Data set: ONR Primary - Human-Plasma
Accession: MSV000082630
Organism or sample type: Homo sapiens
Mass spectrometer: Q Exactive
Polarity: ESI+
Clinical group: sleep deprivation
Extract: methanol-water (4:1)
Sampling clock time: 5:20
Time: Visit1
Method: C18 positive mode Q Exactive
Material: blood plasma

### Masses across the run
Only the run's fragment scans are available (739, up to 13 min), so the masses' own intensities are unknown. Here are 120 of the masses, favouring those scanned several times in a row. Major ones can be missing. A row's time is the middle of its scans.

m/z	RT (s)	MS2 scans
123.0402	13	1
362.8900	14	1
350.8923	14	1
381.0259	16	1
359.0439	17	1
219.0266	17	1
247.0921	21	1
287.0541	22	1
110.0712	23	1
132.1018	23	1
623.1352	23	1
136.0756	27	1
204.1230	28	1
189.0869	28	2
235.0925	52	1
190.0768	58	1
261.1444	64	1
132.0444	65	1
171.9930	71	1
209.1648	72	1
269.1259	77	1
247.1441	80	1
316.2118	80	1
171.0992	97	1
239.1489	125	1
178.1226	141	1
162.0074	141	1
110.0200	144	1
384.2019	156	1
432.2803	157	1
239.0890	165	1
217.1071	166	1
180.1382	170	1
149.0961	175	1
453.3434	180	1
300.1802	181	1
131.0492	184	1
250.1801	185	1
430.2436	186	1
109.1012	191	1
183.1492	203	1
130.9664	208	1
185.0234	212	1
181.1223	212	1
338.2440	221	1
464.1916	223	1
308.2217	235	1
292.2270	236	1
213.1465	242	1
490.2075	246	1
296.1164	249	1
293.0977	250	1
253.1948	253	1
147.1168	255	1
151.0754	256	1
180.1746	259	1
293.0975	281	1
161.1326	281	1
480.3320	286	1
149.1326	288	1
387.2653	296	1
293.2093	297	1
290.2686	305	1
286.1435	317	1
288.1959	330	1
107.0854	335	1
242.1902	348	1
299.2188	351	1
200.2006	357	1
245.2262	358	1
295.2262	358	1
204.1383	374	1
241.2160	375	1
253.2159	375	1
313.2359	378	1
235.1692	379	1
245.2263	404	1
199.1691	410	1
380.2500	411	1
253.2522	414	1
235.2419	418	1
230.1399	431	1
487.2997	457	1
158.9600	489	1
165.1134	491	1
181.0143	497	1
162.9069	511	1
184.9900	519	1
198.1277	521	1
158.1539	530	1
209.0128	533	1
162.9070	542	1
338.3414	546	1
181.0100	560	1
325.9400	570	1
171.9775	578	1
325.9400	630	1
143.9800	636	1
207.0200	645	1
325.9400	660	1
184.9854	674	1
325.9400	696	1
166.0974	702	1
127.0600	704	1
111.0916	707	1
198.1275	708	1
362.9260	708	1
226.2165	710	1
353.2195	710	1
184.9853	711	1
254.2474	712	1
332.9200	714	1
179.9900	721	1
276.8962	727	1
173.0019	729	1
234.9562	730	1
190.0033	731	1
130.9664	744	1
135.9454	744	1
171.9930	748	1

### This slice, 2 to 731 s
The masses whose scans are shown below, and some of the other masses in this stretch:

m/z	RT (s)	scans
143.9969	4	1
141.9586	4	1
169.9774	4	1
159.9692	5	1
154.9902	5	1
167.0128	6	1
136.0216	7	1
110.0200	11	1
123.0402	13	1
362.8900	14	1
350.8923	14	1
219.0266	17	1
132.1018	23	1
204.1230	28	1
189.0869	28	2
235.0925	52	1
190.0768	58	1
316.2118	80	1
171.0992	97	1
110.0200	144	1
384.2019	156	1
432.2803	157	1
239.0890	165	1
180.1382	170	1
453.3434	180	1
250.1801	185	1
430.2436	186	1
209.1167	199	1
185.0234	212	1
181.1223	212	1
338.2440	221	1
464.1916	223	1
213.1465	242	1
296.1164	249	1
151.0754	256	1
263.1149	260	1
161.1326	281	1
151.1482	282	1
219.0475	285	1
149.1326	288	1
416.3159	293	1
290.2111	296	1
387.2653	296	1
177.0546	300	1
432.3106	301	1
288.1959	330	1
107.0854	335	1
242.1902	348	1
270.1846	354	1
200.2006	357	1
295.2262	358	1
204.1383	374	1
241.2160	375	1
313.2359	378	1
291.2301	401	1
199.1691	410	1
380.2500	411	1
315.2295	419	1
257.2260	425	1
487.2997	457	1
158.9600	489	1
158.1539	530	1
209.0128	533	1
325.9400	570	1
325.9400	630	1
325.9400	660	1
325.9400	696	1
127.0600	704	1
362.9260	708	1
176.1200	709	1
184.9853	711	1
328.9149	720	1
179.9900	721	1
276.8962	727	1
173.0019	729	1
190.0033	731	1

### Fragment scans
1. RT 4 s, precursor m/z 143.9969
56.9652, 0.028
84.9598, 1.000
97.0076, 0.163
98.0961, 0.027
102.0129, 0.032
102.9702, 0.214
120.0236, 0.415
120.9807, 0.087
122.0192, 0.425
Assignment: Reads as inorganic or metal-containing ion. A better scan would help confirm this.

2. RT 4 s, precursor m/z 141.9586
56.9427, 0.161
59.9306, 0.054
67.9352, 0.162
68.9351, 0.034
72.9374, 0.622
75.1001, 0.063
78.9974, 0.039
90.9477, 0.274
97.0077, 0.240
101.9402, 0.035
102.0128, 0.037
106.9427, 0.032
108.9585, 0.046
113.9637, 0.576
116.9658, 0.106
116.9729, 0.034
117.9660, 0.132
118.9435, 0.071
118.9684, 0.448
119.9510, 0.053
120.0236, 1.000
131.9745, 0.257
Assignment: Reads as inorganic or metal-containing ion.

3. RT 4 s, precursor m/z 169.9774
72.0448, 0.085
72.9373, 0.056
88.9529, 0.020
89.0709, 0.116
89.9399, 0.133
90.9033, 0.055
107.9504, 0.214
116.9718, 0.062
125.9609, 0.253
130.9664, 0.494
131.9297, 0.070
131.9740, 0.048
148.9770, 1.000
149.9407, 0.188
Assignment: Reads as inorganic or metal-containing ion.

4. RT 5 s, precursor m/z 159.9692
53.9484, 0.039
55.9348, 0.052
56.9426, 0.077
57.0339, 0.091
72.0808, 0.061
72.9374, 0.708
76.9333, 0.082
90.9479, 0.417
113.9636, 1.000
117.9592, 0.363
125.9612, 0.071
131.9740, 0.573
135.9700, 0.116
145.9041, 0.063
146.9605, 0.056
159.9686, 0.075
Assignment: Reads as inorganic or metal-containing ion.

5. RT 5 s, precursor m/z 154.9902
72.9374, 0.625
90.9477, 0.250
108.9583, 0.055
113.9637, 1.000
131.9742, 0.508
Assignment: Reads as inorganic or metal-containing ion.

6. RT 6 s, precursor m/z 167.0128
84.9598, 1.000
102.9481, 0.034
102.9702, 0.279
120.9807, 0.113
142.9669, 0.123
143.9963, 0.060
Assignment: Reads as inorganic or metal-containing ion.

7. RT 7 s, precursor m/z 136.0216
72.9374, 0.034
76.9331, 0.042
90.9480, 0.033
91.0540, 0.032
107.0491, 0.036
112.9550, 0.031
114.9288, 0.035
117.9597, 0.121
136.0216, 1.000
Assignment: Reads as inorganic or metal-containing ion.

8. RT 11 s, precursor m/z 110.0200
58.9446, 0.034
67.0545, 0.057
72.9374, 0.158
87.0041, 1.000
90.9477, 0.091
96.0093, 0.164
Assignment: Reads as inorganic or metal-containing ion. A better scan would help confirm this.

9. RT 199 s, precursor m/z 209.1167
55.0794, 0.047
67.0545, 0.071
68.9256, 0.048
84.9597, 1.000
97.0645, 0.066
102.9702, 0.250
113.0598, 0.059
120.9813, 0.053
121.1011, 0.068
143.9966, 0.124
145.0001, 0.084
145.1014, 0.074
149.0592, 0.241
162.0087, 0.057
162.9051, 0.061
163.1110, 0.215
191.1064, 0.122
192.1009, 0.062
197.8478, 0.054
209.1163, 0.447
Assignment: The ion is C12H17O3+. Some main peaks are unassigned, so the spectrum may be mixed.

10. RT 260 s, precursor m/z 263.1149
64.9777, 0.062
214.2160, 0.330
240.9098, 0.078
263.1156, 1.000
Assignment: Tentative composition C15H16N2NaO+. Another ion of the same compound would help confirm this.

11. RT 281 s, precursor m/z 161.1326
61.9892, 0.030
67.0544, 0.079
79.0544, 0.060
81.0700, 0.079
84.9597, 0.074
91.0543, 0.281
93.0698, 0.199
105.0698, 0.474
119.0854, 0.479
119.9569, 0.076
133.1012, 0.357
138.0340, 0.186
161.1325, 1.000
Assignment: The ion is C12H17+.
Fragment ions: 161.1325 = C12H17+ (precursor); 133.1012 = C10H13+ loss of C2H4; 119.0854 = C9H11+ loss of C3H6; 105.0698 = C8H9+ loss of C4H8; 93.0698 = C7H9+ loss of C5H8; 91.0543 = C7H7+ loss of C5H10; 81.0700 = C6H9+ loss of C6H8; 79.0544 = C6H7+ loss of C6H10; 67.0544 = C5H7+ loss of C7H10

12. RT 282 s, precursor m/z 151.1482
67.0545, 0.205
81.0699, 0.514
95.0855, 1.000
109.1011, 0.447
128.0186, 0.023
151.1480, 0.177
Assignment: The ion is C11H19+.
Fragment ions: 151.1480 = C11H19+ (precursor); 109.1011 = C8H13+ loss of C3H6; 95.0855 = C7H11+ loss of C4H8; 81.0699 = C6H9+ loss of C5H10; 67.0545 = C5H7+ loss of C6H12

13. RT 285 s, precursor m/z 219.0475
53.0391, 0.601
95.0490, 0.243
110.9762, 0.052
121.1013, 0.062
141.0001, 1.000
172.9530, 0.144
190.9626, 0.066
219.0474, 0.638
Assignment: Best structure, with high confidence: Diphenylsulfone, O=S(=O)(c1ccccc1)c1ccccc1 (C12H10O2S, [M+H]+). Class: Benzene and substituted derivatives.
Fragment ions: 219.0474 = C12H11O2S+ (precursor); 141.0001 = C6H5O2S+ from *S(=O)(=O)c1ccccc1; 95.0490 = C6H7O+ loss of C6H4OS; 53.0391 = C4H5+ loss of C8H6O2S
Chance of each structure for C12H10O2S [M+H]+: 97% Diphenylsulfone, O=S(=O)(c1ccccc1)c1ccccc1; 3% something else

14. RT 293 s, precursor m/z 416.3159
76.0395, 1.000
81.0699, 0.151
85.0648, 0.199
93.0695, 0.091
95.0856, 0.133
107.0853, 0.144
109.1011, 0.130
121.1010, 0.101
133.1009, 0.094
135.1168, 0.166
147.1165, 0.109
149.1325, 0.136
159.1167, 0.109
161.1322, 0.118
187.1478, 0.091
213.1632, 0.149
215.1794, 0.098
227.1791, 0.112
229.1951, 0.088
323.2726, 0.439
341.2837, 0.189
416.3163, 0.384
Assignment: [M+H-H2O]+, C26H43NO4, CC(CCC(=O)NCC(=O)O)C1CCC2C3CCC4CC(O)CCC4(C)C3CCC12C, Glycolithocholic acid [level 2] No standard was run, so an isomer is possible.
Fragment ions: 416.3163 = C26H42NO3+ (precursor); 341.2837 = C24H37O+ loss of C2H5NO2; 323.2726 = C24H35+ loss of C2H7NO3; 227.1791 = C17H23+ loss of C9H19NO3; 215.1794 = C16H23+; 213.1632 = C16H21+; 187.1478 = C14H19+; 161.1322 = C12H17+; 159.1167 = C12H15+; 149.1325 = C11H17+; 147.1165 = C11H15+; 135.1168 = C10H15+; 133.1009 = C10H13+; 121.1010 = C9H13+; 109.1011 = C8H13+; 107.0853 = C8H11+; 95.0856 = C7H11+; 93.0695 = C7H9+; 85.0648 = C5H9O+; 81.0699 = C6H9+; 76.0395 = C2H6NO2+

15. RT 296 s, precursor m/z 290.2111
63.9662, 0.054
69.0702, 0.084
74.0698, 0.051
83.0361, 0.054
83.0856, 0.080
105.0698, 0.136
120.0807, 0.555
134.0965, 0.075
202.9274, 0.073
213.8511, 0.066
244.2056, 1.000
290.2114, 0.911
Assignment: C18H28NO2+; most likely C18H27NO2 as [M+H]+. No structure assigned.
Fragment ions: 290.2114 = C18H28NO2+ (precursor); 244.2056 = C17H26N+ loss of CH2O2; 134.0965 = C9H12N+ loss of C9H16O2; 120.0807 = C8H10N+ loss of C10H18O2; 105.0698 = C8H9+ loss of C10H19NO2; 83.0856 = C6H11+; 69.0702 = C5H9+
Chance of each structure for C18H27NO2 [M+H]+: 21% CC(C)=CCCC(C)CNC(Cc1ccccc1)C(=O)O; 10% CCCCC=CCCCNC(Cc1ccccc1)C(=O)O (in silico); 69% something else

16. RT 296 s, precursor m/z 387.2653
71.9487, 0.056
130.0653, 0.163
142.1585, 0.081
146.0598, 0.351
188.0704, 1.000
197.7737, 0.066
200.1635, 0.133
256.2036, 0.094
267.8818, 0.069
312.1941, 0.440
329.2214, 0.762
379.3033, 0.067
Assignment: Tentative composition C23H35N2O3+.
Fragment ions: 329.2214 = C20H29N2O2+ loss of C3H6O; 200.1635 = C11H22NO2+ loss of C12H13NO; 188.0704 = C11H10NO2+ loss of C12H25NO; 146.0598 = C9H8NO+; 142.1585 = C9H20N+; 130.0653 = C9H8N+

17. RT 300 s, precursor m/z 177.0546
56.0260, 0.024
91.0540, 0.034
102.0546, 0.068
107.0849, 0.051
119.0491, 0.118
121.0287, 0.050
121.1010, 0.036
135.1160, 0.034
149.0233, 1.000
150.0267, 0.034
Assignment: The ion is C10H9O3+.
Fragment ions: 149.0233 = C8H5O3+ loss of C2H4; 121.0287 = C7H5O2+ loss of C3H4O; 119.0491 = C8H7O+ loss of C2H2O2

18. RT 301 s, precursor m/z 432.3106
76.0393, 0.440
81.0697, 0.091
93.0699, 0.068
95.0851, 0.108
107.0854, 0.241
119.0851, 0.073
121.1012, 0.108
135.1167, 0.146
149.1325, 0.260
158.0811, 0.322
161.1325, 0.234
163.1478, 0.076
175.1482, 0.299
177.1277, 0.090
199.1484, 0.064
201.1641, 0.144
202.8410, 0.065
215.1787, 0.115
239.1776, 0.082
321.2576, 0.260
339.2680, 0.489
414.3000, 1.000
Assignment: The ion is C26H42NO4+.
Fragment ions: 414.3000 = C26H40NO3+ loss of H2O; 339.2680 = C24H35O+ loss of C2H7NO3; 321.2576 = C24H33+; 215.1787 = C16H23+; 201.1641 = C15H21+; 199.1484 = C15H19+; 177.1277 = C12H17O+; 175.1482 = C13H19+; 163.1478 = C12H19+; 161.1325 = C12H17+; 158.0811 = C7H12NO3+; 149.1325 = C11H17+; 135.1167 = C10H15+; 121.1012 = C9H13+; 119.0851 = C9H11+; 107.0854 = C8H11+; 95.0851 = C7H11+; 93.0699 = C7H9+; 81.0697 = C6H9+; 76.0393 = C2H6NO2+

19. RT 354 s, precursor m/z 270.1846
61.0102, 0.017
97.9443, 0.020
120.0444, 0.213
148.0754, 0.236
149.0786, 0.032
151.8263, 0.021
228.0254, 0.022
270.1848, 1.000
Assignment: Tentative composition C18H24NO+.
Fragment ions: 270.1848 = C18H24NO+ (precursor); 148.0754 = C9H10NO+ loss of C9H14; 120.0444 = C7H6NO+ loss of C11H18

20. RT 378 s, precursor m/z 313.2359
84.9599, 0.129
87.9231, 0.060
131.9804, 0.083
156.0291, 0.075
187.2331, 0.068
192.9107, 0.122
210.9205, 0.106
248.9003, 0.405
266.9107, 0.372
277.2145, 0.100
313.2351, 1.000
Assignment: Neutral losses: 2 H2O to 277.2145. Formula: undetermined. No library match.

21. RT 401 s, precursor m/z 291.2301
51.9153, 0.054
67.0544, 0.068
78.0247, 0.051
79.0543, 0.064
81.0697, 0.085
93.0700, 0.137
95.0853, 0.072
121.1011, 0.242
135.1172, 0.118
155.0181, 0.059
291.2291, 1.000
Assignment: Small ions: 121.1011 C9H13+, 95.0853 C7H11+, 93.0700 C7H9+, 81.0697 C6H9+, 79.0543 C6H7+, 67.0544 C5H7+. Formula: undetermined. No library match.

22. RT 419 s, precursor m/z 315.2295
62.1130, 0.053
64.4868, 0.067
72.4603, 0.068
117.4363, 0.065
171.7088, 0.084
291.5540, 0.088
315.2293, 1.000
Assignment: Tentative composition C19H32NaO2+. Another ion of the same compound would help confirm this.

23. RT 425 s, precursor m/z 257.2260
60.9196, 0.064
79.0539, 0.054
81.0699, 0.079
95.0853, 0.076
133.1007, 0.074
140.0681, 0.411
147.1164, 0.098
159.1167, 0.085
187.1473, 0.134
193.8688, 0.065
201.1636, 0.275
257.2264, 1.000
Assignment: The ion is C19H29+. A better scan would help confirm this.
Fragment ions: 257.2264 = C19H29+ (precursor); 201.1636 = C15H21+ loss of C4H8; 187.1473 = C14H19+ loss of C5H10; 159.1167 = C12H15+ loss of C7H14; 147.1164 = C11H15+ loss of C8H14; 133.1007 = C10H13+ loss of C9H16; 95.0853 = C7H11+ loss of C12H18; 81.0699 = C6H9+ loss of C13H20; 79.0539 = C6H7+ loss of C13H22
Chance of each structure for C19H30O [M+H-H2O]+: 21% Androstenol, CC12C=CCC1C1CCC3CC(O)CCC3(C)C1CC2; 79% something else

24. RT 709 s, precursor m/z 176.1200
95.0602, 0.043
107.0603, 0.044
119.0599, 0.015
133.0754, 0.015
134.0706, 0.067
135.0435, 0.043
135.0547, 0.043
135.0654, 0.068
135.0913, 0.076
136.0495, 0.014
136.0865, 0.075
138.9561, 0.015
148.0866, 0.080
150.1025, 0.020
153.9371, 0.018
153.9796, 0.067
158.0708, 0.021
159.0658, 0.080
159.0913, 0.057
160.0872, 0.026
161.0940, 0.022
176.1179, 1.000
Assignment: The ion is C10H14N3+.
Fragment ions: 176.1179 = C10H14N3+ (precursor); 161.0940 = C9H11N3+•; 160.0872 = C9H10N3+ loss of CH4; 159.0913 = C10H11N2+ loss of NH3; 150.1025 = C8H12N3+ loss of C2H2; 148.0866 = C8H10N3+ loss of C2H4; 136.0865 = C7H10N3+ loss of C3H4; 135.0913 = C8H11N2+ loss of C2H3N; 134.0706 = C7H8N3+ loss of C3H6; 133.0754 = C8H9N2+ loss of C2H5N; 119.0599 = C7H7N2+ loss of C3H7N; 107.0603 = C6H7N2+ loss of C4H7N; 95.0602 = C5H7N2+ loss of C5H7N

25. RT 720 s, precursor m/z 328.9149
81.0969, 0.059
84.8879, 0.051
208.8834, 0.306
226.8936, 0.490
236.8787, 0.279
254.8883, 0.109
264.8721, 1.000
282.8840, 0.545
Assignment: Reads as inorganic or metal-containing ion.

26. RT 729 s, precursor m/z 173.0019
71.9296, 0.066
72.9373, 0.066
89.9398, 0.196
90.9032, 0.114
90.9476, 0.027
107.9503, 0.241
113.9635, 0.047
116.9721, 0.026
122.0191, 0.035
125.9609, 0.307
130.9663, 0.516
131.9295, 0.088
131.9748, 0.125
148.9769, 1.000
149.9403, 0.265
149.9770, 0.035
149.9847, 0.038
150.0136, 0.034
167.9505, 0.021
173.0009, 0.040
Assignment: Reads as inorganic or metal-containing ion.

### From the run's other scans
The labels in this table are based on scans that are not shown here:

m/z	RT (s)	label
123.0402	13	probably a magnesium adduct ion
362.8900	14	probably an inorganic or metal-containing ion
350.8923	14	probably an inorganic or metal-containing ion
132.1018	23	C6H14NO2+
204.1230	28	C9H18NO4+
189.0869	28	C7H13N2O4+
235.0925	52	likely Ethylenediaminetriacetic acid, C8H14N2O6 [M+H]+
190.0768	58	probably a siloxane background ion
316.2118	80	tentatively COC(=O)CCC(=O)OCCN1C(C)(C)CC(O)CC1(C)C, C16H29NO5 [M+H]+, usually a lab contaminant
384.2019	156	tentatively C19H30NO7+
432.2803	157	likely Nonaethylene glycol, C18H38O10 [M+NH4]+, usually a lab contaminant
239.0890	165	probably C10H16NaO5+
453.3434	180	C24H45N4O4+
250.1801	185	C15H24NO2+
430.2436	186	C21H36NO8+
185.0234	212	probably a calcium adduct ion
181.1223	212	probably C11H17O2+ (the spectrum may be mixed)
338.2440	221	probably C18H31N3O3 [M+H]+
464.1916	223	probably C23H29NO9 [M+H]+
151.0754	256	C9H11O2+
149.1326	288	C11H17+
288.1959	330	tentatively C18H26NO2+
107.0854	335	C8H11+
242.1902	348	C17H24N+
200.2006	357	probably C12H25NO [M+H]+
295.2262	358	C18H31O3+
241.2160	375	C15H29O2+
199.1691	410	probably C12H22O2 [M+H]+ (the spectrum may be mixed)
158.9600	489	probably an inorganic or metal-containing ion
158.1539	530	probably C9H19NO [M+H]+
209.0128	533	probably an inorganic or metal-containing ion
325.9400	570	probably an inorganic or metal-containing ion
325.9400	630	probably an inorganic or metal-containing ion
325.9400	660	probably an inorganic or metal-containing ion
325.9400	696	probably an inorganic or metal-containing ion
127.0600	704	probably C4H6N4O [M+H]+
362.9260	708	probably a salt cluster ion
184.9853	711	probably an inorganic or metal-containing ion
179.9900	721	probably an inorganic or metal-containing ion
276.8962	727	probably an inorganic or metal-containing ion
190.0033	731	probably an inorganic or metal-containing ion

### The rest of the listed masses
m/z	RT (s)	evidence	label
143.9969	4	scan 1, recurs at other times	probably an inorganic or metal-containing ion (perhaps background, or a peak's tail)
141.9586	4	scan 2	probably an inorganic or metal-containing ion
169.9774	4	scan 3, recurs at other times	probably an inorganic or metal-containing ion (perhaps background, or a peak's tail)
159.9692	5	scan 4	probably an inorganic or metal-containing ion
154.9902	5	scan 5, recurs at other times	probably an inorganic or metal-containing ion (perhaps background, or a peak's tail)
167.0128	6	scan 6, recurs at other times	probably an inorganic or metal-containing ion (perhaps background, or a peak's tail)
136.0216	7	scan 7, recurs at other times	probably an inorganic or metal-containing ion (perhaps background, or a peak's tail)
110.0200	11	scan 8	probably an inorganic or metal-containing ion
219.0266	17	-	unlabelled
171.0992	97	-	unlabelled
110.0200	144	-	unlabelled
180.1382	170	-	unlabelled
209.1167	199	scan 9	probably C12H17O3+ (the spectrum may be mixed)
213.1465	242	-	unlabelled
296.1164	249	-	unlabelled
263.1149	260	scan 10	tentatively C15H16N2NaO+
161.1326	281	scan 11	C12H17+
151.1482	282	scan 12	C11H19+
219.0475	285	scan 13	Diphenylsulfone, C12H10O2S [M+H]+, usually a lab contaminant
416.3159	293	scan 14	putatively Glycolithocholic acid, C26H43NO4 [M+H-H2O]+
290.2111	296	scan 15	probably C18H27NO2 [M+H]+
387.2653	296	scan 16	tentatively C23H35N2O3+
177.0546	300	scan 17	C10H9O3+
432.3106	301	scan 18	C26H42NO4+
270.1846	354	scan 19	tentatively C18H24NO+
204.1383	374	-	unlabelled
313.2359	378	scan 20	unlabelled
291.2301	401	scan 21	unlabelled
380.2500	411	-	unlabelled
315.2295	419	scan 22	tentatively C19H32NaO2+
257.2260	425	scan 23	probably C19H29+
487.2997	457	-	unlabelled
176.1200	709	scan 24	C10H14N3+
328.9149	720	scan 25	probably an inorganic or metal-containing ion
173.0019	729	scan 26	probably an inorganic or metal-containing ion